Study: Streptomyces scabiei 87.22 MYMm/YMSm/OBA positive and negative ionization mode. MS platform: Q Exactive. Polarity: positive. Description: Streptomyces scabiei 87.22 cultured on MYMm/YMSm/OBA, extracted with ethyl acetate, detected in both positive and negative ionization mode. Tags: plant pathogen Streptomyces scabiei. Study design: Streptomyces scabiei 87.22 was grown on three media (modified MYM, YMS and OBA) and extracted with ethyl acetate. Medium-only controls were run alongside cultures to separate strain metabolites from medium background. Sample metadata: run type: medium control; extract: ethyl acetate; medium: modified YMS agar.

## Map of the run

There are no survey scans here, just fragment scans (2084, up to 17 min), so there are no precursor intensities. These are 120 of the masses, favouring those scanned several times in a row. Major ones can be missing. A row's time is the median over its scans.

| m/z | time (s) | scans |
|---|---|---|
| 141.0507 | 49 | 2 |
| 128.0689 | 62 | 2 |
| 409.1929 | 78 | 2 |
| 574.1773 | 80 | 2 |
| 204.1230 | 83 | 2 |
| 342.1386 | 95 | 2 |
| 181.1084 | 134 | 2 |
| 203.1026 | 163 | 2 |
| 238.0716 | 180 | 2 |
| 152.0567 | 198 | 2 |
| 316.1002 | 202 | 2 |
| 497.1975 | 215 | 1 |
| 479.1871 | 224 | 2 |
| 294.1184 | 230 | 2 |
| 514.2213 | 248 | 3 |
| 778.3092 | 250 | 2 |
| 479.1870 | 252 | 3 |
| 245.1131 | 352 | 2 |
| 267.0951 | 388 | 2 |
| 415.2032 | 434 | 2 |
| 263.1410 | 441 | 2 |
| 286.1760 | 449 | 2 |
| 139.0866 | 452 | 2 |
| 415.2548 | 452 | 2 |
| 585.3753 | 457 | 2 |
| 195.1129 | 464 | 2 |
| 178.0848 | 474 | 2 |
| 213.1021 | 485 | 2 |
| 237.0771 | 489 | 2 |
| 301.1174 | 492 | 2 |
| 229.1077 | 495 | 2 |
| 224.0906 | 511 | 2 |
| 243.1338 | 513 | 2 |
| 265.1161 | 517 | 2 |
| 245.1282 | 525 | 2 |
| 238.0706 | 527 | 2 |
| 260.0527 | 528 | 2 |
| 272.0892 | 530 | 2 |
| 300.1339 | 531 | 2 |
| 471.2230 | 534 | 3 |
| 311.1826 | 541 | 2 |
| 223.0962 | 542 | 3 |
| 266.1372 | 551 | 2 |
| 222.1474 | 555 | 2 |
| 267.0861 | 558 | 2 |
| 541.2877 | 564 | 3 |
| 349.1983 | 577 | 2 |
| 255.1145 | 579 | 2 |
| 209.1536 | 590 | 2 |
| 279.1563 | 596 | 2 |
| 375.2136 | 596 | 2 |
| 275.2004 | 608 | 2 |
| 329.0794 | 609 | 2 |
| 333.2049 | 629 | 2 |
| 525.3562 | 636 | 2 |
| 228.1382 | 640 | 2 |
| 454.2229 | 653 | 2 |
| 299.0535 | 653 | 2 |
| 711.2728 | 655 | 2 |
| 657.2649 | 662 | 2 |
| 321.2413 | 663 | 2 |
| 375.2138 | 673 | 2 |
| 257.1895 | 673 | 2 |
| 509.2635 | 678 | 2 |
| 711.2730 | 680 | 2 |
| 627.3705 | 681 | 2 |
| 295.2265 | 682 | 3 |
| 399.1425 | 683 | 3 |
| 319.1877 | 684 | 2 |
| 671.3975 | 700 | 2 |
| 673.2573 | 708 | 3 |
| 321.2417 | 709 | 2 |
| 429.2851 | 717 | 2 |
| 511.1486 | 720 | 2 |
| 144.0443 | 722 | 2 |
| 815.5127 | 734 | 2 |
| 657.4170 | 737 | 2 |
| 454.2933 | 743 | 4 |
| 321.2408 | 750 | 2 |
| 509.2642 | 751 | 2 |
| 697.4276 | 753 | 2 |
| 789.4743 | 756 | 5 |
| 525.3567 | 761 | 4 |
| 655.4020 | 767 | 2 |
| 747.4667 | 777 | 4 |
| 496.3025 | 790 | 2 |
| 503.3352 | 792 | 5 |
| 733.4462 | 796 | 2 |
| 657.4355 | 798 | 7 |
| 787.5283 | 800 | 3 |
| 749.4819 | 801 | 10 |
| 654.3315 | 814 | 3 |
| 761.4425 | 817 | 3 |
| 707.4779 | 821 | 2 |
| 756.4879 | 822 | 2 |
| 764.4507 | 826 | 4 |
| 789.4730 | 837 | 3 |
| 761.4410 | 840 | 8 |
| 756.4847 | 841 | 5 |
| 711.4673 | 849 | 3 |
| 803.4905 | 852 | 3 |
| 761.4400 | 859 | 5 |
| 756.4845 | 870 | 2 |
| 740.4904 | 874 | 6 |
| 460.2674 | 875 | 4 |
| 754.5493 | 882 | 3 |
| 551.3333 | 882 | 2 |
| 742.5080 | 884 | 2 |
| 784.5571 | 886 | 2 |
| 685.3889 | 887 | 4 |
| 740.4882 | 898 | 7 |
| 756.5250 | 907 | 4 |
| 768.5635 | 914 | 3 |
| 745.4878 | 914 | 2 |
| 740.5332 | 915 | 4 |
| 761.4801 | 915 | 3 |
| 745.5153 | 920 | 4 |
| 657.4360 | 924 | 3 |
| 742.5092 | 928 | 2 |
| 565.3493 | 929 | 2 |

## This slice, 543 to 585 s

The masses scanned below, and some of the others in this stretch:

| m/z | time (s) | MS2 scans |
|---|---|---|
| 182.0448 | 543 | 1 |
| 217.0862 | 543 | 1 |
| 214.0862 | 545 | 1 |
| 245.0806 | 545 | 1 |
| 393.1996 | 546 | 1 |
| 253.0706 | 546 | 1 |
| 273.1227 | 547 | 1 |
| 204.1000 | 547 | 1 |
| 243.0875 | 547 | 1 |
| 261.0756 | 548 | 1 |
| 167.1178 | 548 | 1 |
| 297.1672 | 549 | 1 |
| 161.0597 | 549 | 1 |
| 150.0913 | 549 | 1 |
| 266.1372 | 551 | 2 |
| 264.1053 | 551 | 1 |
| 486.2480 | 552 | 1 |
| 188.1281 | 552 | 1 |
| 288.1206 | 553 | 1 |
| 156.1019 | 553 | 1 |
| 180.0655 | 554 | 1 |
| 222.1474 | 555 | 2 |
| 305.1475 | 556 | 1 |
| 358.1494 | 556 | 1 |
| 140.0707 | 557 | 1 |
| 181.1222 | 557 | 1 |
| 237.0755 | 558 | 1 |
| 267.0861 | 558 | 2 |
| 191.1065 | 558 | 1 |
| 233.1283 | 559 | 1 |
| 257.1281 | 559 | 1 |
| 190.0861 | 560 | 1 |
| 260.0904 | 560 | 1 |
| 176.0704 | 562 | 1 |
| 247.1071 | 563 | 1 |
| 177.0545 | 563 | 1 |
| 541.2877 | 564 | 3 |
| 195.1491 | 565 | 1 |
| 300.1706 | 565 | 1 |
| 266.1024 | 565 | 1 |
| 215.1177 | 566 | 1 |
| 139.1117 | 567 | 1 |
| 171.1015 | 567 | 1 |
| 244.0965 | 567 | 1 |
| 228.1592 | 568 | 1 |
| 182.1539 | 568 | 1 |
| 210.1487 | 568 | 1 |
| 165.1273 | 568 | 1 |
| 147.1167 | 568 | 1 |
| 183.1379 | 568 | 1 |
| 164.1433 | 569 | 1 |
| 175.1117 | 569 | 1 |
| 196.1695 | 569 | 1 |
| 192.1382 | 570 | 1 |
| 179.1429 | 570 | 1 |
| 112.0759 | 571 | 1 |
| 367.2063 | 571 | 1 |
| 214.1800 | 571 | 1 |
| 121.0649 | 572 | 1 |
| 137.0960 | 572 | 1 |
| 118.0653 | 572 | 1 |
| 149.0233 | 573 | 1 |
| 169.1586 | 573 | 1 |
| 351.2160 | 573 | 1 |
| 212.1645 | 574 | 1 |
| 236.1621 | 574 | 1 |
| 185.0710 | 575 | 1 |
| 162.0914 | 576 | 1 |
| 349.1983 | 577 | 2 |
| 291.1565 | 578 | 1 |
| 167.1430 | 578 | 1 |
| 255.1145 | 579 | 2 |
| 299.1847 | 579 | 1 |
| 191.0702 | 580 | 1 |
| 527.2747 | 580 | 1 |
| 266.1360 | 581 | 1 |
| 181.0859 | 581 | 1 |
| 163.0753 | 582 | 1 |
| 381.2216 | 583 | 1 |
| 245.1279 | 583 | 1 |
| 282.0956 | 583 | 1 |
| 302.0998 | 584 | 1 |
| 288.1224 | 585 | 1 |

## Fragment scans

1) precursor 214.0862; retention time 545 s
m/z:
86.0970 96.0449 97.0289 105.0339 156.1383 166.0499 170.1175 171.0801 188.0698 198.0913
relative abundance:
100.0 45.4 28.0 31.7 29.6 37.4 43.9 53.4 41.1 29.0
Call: Best ion formula, uncertain: C13H12NO2+. This ion alone may not settle the call.

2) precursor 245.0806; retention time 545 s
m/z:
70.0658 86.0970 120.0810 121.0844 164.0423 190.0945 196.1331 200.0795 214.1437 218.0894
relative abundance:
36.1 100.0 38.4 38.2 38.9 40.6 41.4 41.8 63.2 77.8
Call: Low-mass fragments fit 86.0970 C5H12N+. Possible markers: 86.0970 (leucine or isoleucine immonium).

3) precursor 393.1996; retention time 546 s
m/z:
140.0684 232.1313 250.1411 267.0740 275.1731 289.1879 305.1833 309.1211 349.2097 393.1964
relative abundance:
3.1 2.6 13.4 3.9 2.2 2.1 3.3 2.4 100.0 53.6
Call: Candidate ion formulas, none certain: C18H30N2NaO6+, score 0.24. Precursor loses CO2 to 349.2097.

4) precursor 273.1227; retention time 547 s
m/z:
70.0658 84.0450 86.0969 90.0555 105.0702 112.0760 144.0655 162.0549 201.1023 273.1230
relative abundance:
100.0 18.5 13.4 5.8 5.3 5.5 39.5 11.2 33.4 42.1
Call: Best ion formula, uncertain: C15H17N2O3+. A better scan would help confirm this. (p = 0.75)

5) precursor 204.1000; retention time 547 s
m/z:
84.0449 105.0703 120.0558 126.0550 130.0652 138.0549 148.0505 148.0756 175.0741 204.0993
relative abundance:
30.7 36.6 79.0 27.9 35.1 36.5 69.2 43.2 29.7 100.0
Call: Low-mass fragments fit 148.0756 C9H10NO+, 138.0549 C7H8NO2+, 130.0652 C9H8N+, 105.0703 C8H9+, 84.0449 C4H6NO+. Possible markers: 130.0652 (indole methylene), 84.0449 (glutamate or glutamine fragment).

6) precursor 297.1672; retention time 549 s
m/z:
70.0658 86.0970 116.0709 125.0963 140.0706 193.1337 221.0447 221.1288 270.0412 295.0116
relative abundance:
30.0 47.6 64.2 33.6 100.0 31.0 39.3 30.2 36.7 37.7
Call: Low-mass fragments fit 125.0963 C8H13O+, 116.0709 C5H10NO2+, 86.0970 C5H12N+. Possible markers: 86.0970 (leucine or isoleucine immonium).

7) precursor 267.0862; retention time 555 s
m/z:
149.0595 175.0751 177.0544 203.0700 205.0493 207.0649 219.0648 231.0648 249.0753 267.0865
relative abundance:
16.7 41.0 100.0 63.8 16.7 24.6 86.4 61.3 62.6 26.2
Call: Fragment formulas: 249.0753 C13H13O5+, 231.0648 C13H11O4+, 219.0648 C12H11O4+, 203.0700 C12H11O3+, 177.0544 C10H9O3+, 175.0751 C11H11O2+. Ion C13H15O6+, likely [M+H]+ of C13H14O6; structure open. (p = 0.87)

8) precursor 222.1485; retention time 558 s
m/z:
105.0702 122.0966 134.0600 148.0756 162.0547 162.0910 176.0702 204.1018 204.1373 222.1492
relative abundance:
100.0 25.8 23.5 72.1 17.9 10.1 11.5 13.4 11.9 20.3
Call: Peaks explained: 148.0756 C9H10NO+, 134.0600 C8H8NO+, 122.0966 C8H12N+, 105.0702 C8H9+. The ion is C13H20NO2+. (p = 1.00)

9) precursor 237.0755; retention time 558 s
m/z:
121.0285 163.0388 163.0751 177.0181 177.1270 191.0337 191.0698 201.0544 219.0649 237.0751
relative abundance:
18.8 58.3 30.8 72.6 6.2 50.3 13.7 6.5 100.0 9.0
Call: Peaks explained: 219.0649 C12H11O4+, 177.0181 C9H5O4+. Tentatively Orthosporin, CC(O)Cc1cc2cc(O)cc(O)c2c(=O)o1 (C12H12O5, [M+H]+). (p = 0.66).
Possible structures for C12H12O5 [M+H]+ (probability): Orthosporin, CC(O)Cc1cc2cc(O)cc(O)c2c(=O)o1, p=0.66; other, p=0.34

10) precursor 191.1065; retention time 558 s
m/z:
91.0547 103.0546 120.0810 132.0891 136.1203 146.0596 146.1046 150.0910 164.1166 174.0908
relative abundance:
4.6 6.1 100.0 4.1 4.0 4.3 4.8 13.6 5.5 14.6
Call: Low-mass fragments fit 120.0810 C8H10N+, 103.0546 C8H7+. Possible markers: 120.0810 (phenylalanine immonium).

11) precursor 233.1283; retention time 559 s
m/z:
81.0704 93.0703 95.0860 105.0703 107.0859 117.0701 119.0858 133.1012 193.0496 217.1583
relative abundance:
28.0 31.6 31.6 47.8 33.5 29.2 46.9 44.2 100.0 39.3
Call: Best ion formula, uncertain: C13H17N2O2+. This ion alone may not settle the call. (p = 0.84)

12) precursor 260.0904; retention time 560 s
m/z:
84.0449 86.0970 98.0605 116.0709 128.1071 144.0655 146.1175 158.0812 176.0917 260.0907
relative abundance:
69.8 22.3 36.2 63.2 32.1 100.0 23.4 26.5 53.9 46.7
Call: Low-mass fragments fit 158.0812 C7H12NO3+, 144.0655 C6H10NO3+, 116.0709 C5H10NO2+, 98.0605 C5H8NO+, 84.0449 C4H6NO+. Possible markers: 84.0449 (glutamate or glutamine fragment).

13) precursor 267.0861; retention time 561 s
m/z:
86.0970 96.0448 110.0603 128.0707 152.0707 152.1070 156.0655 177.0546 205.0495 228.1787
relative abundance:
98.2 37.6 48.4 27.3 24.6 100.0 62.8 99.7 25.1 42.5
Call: Low-mass fragments fit 156.0655 C7H10NO3+, 128.0707 C6H10NO2+, 110.0603 C6H8NO+, 96.0448 C5H6NO+, 86.0970 C5H12N+. Possible markers: 86.0970 (leucine or isoleucine immonium).

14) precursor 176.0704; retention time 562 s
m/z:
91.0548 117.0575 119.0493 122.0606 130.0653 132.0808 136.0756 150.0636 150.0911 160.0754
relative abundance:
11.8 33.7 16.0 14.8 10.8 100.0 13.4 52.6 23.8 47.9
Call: Assigned product ions: 132.0808 C9H10N+, 130.0653 C9H8N+, 122.0606 C7H8NO+, 119.0493 C8H7O+, 91.0548 C7H7+. The ion is C10H10NO2+. May be an in-source fragment. (p = 0.99)

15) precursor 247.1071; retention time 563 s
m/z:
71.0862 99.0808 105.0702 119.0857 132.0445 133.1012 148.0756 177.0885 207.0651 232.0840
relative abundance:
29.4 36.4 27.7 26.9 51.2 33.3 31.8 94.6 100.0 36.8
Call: Ion C13H15N2O3+, likely [M+H]+ of C13H14N2O3; structure open. A better scan would help confirm this. (p = 0.79)

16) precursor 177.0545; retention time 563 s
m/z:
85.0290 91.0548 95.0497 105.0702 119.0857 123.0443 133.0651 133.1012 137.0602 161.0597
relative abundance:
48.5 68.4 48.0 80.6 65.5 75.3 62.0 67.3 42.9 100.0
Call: Candidate ion formulas, none certain: C10H9O3+, score 0.86. Assuming C10H9O3+: peaks explained: 133.0651 C9H9O+, 123.0443 C7H7O2+, 105.0702 C8H9+, 91.0548 C7H7+. Precursor loses CO2 to 133.0651, C3H2O3 to 91.0548.

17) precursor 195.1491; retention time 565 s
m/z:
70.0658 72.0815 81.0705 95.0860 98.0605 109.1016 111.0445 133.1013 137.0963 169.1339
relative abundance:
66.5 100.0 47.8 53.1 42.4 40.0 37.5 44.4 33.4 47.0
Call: Best ion formula, uncertain: C11H19N2O+. May be an in-source fragment. (p = 0.59)

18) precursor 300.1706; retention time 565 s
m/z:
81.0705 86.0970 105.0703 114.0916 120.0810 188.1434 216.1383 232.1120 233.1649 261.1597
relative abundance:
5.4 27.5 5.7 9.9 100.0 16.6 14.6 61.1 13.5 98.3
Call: Candidate ion formulas, none certain: C17H22N3O2+, score 0.87. Top candidate: [M+H]+ of C17H21N3O2. Assuming C17H22N3O2+: assigned ions: 261.1597 C15H21N2O2+, 120.0810 C8H10N+.

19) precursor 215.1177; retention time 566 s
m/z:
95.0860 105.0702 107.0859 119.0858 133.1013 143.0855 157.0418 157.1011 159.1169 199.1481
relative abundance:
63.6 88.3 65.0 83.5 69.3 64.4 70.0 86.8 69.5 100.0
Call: Best ion formula, uncertain: C13H15N2O+. This spectrum alone may not be enough to confirm it. (p = 0.68)

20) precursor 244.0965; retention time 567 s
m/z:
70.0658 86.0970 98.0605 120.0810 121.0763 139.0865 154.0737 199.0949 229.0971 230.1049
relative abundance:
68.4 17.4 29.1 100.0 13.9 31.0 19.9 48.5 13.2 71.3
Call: Low-mass fragments fit 139.0865 C7H11N2O+, 121.0763 C7H9N2+, 120.0810 C8H10N+, 98.0605 C5H8NO+, 86.0970 C5H12N+. Possible markers: 120.0810 (phenylalanine immonium), 86.0970 (leucine or isoleucine immonium).

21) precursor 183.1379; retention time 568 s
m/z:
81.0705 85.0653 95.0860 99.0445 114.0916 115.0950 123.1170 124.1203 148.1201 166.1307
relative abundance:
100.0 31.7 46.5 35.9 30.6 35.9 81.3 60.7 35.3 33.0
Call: Assigned ions: 123.1170 C9H15+, 81.0705 C6H9+. Ion C11H19O2+, likely [M+H]+ of C11H18O2; structure open. (p = 0.77)

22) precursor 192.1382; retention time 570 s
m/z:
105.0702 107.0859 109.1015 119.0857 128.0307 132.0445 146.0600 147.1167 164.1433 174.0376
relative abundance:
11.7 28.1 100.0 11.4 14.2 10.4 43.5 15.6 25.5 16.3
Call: Fragment formulas: 164.1433 C11H18N+, 109.1015 C8H13+, 107.0859 C8H11+. Ion C12H18NO+, likely [M+H]+ of C12H17NO; structure open. (p = 0.76)

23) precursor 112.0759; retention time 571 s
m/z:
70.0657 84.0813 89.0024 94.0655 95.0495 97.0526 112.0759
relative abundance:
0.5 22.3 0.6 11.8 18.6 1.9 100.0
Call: Assigned product ions: 95.0495 C6H7O+, 94.0655 C6H8N+, 84.0813 C5H10N+. The ion is C6H10NO+. (p = 1.00)

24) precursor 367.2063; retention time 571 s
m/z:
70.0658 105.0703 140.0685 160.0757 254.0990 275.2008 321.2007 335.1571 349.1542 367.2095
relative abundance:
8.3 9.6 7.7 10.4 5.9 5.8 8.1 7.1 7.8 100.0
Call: Precursor loses CH2O2 to 321.2007. Low-mass fragments fit 105.0703 C8H9+.

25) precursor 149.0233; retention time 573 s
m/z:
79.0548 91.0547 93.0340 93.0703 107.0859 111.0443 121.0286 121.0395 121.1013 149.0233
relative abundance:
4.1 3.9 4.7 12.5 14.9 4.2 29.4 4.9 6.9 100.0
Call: Fragments: 121.0286 C7H5O2+, 93.0340 C6H5O+. The ion is C8H5O3+.

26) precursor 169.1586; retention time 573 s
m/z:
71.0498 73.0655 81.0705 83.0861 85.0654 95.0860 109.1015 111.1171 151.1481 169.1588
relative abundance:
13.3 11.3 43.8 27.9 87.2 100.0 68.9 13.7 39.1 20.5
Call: Assigned ions: 151.1481 C11H19+, 109.1015 C8H13+, 95.0860 C7H11+, 85.0654 C5H9O+, 83.0861 C6H11+, 81.0705 C6H9+. Ion C11H21O+, likely [M+H]+ of C11H20O; structure open. (p = 0.85).
Possible structures for C11H20O [M+H]+ (probability): 4,8-Dimethylnona-3,7-dien-2-ol, CC(C)=CCCC(C)=CC(C)O, p=0.09; 5,7-dimethylnon-5-en-2-one, CCC(C)C=C(C)CCC(C)=O, p=0.07; 6,8-dimethylnon-5-en-2-one, CC(=O)CCC=C(C)CC(C)C, p=0.06; 5-methyldec-5-en-2-one, CCCCC=C(C)CCC(C)=O, p=0.06; other, p=0.72

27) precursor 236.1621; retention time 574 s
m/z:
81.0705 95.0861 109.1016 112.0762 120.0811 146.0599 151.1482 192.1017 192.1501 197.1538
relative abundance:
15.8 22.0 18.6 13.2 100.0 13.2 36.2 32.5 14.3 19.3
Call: Ion C12H23NNaO2+, likely [M+Na]+ of C12H23NO2; structure open. This ion alone may not settle the call. (p = 0.85)

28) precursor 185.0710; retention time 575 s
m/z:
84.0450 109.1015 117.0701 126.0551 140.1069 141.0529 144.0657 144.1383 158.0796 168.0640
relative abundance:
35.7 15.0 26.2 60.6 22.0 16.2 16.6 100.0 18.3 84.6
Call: Low-mass fragments fit 117.0701 C9H9+, 109.1015 C8H13+, 84.0450 C4H6NO+. Possible markers: 84.0450 (glutamate or glutamine fragment).

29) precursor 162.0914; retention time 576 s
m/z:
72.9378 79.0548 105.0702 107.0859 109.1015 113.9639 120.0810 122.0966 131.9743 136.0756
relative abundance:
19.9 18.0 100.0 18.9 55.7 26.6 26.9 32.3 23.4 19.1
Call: Fragments: 136.0756 C8H10NO+, 120.0810 C8H10N+, 105.0702 C8H9+. Best ion formula, uncertain: C10H12NO+. (p = 0.78)

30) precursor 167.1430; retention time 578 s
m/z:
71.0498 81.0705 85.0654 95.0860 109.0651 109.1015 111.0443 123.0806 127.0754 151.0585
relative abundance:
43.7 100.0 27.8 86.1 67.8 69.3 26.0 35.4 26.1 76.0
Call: Low-mass fragments fit 123.0806 C8H11O+, 109.1015 C8H13+, 109.0651 C7H9O+, 95.0860 C7H11+, 81.0705 C6H9+.

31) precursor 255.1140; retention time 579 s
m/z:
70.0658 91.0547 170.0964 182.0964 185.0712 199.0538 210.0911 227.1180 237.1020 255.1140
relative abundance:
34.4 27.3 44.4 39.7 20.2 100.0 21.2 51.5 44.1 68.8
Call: Fragment formulas: 237.1020 C15H13N2O+, 227.1180 C14H15N2O+, 170.0964 C12H12N+. Best ion formula, uncertain: C15H15N2O2+. (p = 0.77)

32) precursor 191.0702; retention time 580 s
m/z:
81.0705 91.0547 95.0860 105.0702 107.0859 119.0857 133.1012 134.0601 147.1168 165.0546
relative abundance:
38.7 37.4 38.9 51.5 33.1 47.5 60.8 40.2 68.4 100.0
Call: Fragments: 165.0546 C9H9O3+, 119.0857 C9H11+, 105.0702 C8H9+. The ion is C11H11O3+. May be an in-source fragment.

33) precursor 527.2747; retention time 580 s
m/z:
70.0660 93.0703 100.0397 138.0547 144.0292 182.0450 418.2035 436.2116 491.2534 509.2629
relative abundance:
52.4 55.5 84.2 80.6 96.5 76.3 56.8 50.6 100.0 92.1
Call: Precursor loses 2 H2O to 491.2534, C3H9NO2 to 436.2116. Low-mass fragments fit 144.0292 C5H6NO4+, 138.0547 C7H8NO2+, 100.0397 C4H6NO2+, 93.0703 C7H9+.

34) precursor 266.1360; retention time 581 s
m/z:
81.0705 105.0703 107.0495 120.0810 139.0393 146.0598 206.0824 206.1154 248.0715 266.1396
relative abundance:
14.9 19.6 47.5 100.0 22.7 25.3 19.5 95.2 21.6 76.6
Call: Candidate ion formulas, none certain: C12H21NNaO4+, score 0.22. Precursor loses C2H4O2 to 206.1154. Low-mass fragments fit 81.0705 C6H9+.

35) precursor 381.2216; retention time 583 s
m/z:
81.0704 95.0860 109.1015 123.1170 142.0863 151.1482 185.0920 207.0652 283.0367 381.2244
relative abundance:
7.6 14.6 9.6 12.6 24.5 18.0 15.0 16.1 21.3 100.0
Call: Low-mass fragments fit 151.1482 C11H19+, 142.0863 C7H12NO2+, 123.1170 C9H15+, 109.1015 C8H13+, 95.0860 C7H11+.

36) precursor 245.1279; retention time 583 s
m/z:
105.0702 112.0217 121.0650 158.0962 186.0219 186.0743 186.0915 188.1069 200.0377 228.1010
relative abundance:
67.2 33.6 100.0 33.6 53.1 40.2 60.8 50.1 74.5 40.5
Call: Precursor loses NH3 to 228.1010. Low-mass fragments fit 158.0962 C11H12N+, 121.0650 C8H9O+, 105.0702 C8H9+.

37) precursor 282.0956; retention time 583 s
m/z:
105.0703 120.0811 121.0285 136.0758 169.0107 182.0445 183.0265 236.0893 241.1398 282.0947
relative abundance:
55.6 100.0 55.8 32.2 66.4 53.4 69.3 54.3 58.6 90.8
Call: Low-mass fragments fit 136.0758 C8H10NO+, 120.0811 C8H10N+, 105.0703 C8H9+. Possible markers: 136.0758 (tyrosine immonium), 120.0811 (phenylalanine immonium).

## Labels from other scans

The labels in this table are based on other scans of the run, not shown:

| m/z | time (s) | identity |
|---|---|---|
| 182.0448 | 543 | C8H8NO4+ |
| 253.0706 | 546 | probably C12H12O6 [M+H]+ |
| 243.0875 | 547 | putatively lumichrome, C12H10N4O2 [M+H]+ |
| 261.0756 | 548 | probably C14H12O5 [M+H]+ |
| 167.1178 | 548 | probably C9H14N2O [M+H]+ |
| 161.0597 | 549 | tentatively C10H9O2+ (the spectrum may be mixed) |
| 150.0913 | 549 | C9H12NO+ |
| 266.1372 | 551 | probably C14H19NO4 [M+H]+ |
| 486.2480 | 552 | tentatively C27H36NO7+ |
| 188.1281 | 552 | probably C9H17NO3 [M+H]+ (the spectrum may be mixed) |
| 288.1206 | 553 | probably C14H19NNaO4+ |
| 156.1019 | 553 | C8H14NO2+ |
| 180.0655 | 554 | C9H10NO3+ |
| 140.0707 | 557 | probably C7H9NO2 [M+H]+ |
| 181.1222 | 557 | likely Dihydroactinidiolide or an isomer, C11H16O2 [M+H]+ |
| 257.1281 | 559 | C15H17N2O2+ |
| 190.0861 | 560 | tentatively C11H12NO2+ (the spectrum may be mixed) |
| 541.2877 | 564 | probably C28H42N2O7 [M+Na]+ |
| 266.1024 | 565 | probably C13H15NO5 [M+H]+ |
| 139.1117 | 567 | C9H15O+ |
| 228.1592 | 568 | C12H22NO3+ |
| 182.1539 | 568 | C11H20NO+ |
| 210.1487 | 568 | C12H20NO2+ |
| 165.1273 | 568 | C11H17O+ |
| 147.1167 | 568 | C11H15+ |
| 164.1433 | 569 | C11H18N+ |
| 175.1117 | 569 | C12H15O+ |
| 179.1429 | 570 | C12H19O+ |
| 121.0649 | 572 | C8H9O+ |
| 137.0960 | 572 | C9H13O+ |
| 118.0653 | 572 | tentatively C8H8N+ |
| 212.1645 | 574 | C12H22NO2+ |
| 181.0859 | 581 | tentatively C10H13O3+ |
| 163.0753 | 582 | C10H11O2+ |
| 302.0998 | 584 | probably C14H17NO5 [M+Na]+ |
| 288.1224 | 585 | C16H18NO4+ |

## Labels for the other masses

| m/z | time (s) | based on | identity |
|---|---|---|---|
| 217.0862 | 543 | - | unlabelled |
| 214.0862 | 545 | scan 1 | tentatively C13H12NO2+ |
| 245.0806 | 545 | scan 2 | unlabelled |
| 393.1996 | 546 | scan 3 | unlabelled |
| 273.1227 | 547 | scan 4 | tentatively C15H17N2O3+ |
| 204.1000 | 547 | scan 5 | unlabelled |
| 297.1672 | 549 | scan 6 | unlabelled |
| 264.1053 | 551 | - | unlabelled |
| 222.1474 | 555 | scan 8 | C13H20NO2+ |
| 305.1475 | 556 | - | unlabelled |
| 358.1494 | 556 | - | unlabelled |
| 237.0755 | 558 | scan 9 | tentatively Orthosporin, C12H12O5 [M+H]+ |
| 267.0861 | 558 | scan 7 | probably C13H14O6 [M+H]+ |
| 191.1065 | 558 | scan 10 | unlabelled |
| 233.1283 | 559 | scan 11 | tentatively C13H17N2O2+ |
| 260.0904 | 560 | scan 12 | unlabelled |
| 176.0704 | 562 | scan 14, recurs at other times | C10H10NO2+ (perhaps background, or a peak's tail) |
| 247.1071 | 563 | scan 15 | probably C13H14N2O3 [M+H]+ |
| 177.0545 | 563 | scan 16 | unlabelled |
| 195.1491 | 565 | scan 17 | tentatively C11H19N2O+ |
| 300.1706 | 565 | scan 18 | unlabelled |
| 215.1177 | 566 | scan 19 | tentatively C13H15N2O+ |
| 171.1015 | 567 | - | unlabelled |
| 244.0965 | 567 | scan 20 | unlabelled |
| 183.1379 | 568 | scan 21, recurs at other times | probably C11H18O2 [M+H]+ (perhaps background, or a peak's tail) |
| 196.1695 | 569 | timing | probably [M+H-H2O]+ of the molecule that gives 236.1621 (C12H23NO2) |
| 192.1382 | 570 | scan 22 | probably C12H17NO [M+H]+ |
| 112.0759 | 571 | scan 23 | C6H10NO+ |
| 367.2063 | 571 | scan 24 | unlabelled |
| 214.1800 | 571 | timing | probably [M+H]+ of the molecule that gives 236.1621 (C12H23NO2) |
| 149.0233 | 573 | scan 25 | probably C8H5O3+ |
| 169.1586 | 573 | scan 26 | probably C11H20O [M+H]+ |
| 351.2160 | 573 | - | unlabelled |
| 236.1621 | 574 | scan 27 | probably C12H23NO2 [M+Na]+ |
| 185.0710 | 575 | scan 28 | unlabelled |
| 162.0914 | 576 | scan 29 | tentatively C10H12NO+ |
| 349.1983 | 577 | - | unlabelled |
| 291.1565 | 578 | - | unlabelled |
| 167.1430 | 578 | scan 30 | unlabelled |
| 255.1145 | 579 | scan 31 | tentatively C15H15N2O2+ |
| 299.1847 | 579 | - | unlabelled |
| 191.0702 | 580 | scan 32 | probably C11H11O3+ |
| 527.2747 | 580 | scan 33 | unlabelled |
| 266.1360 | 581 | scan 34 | unlabelled |
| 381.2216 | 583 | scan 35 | unlabelled |
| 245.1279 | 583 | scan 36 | unlabelled |
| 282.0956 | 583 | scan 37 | unlabelled |

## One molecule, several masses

- At 574 s, 3 masses probably come from one molecule, C12H23NO2: 236.1621 [M+Na]+, 214.1800 [M+H]+ and 196.1695 [M+H-H2O]+.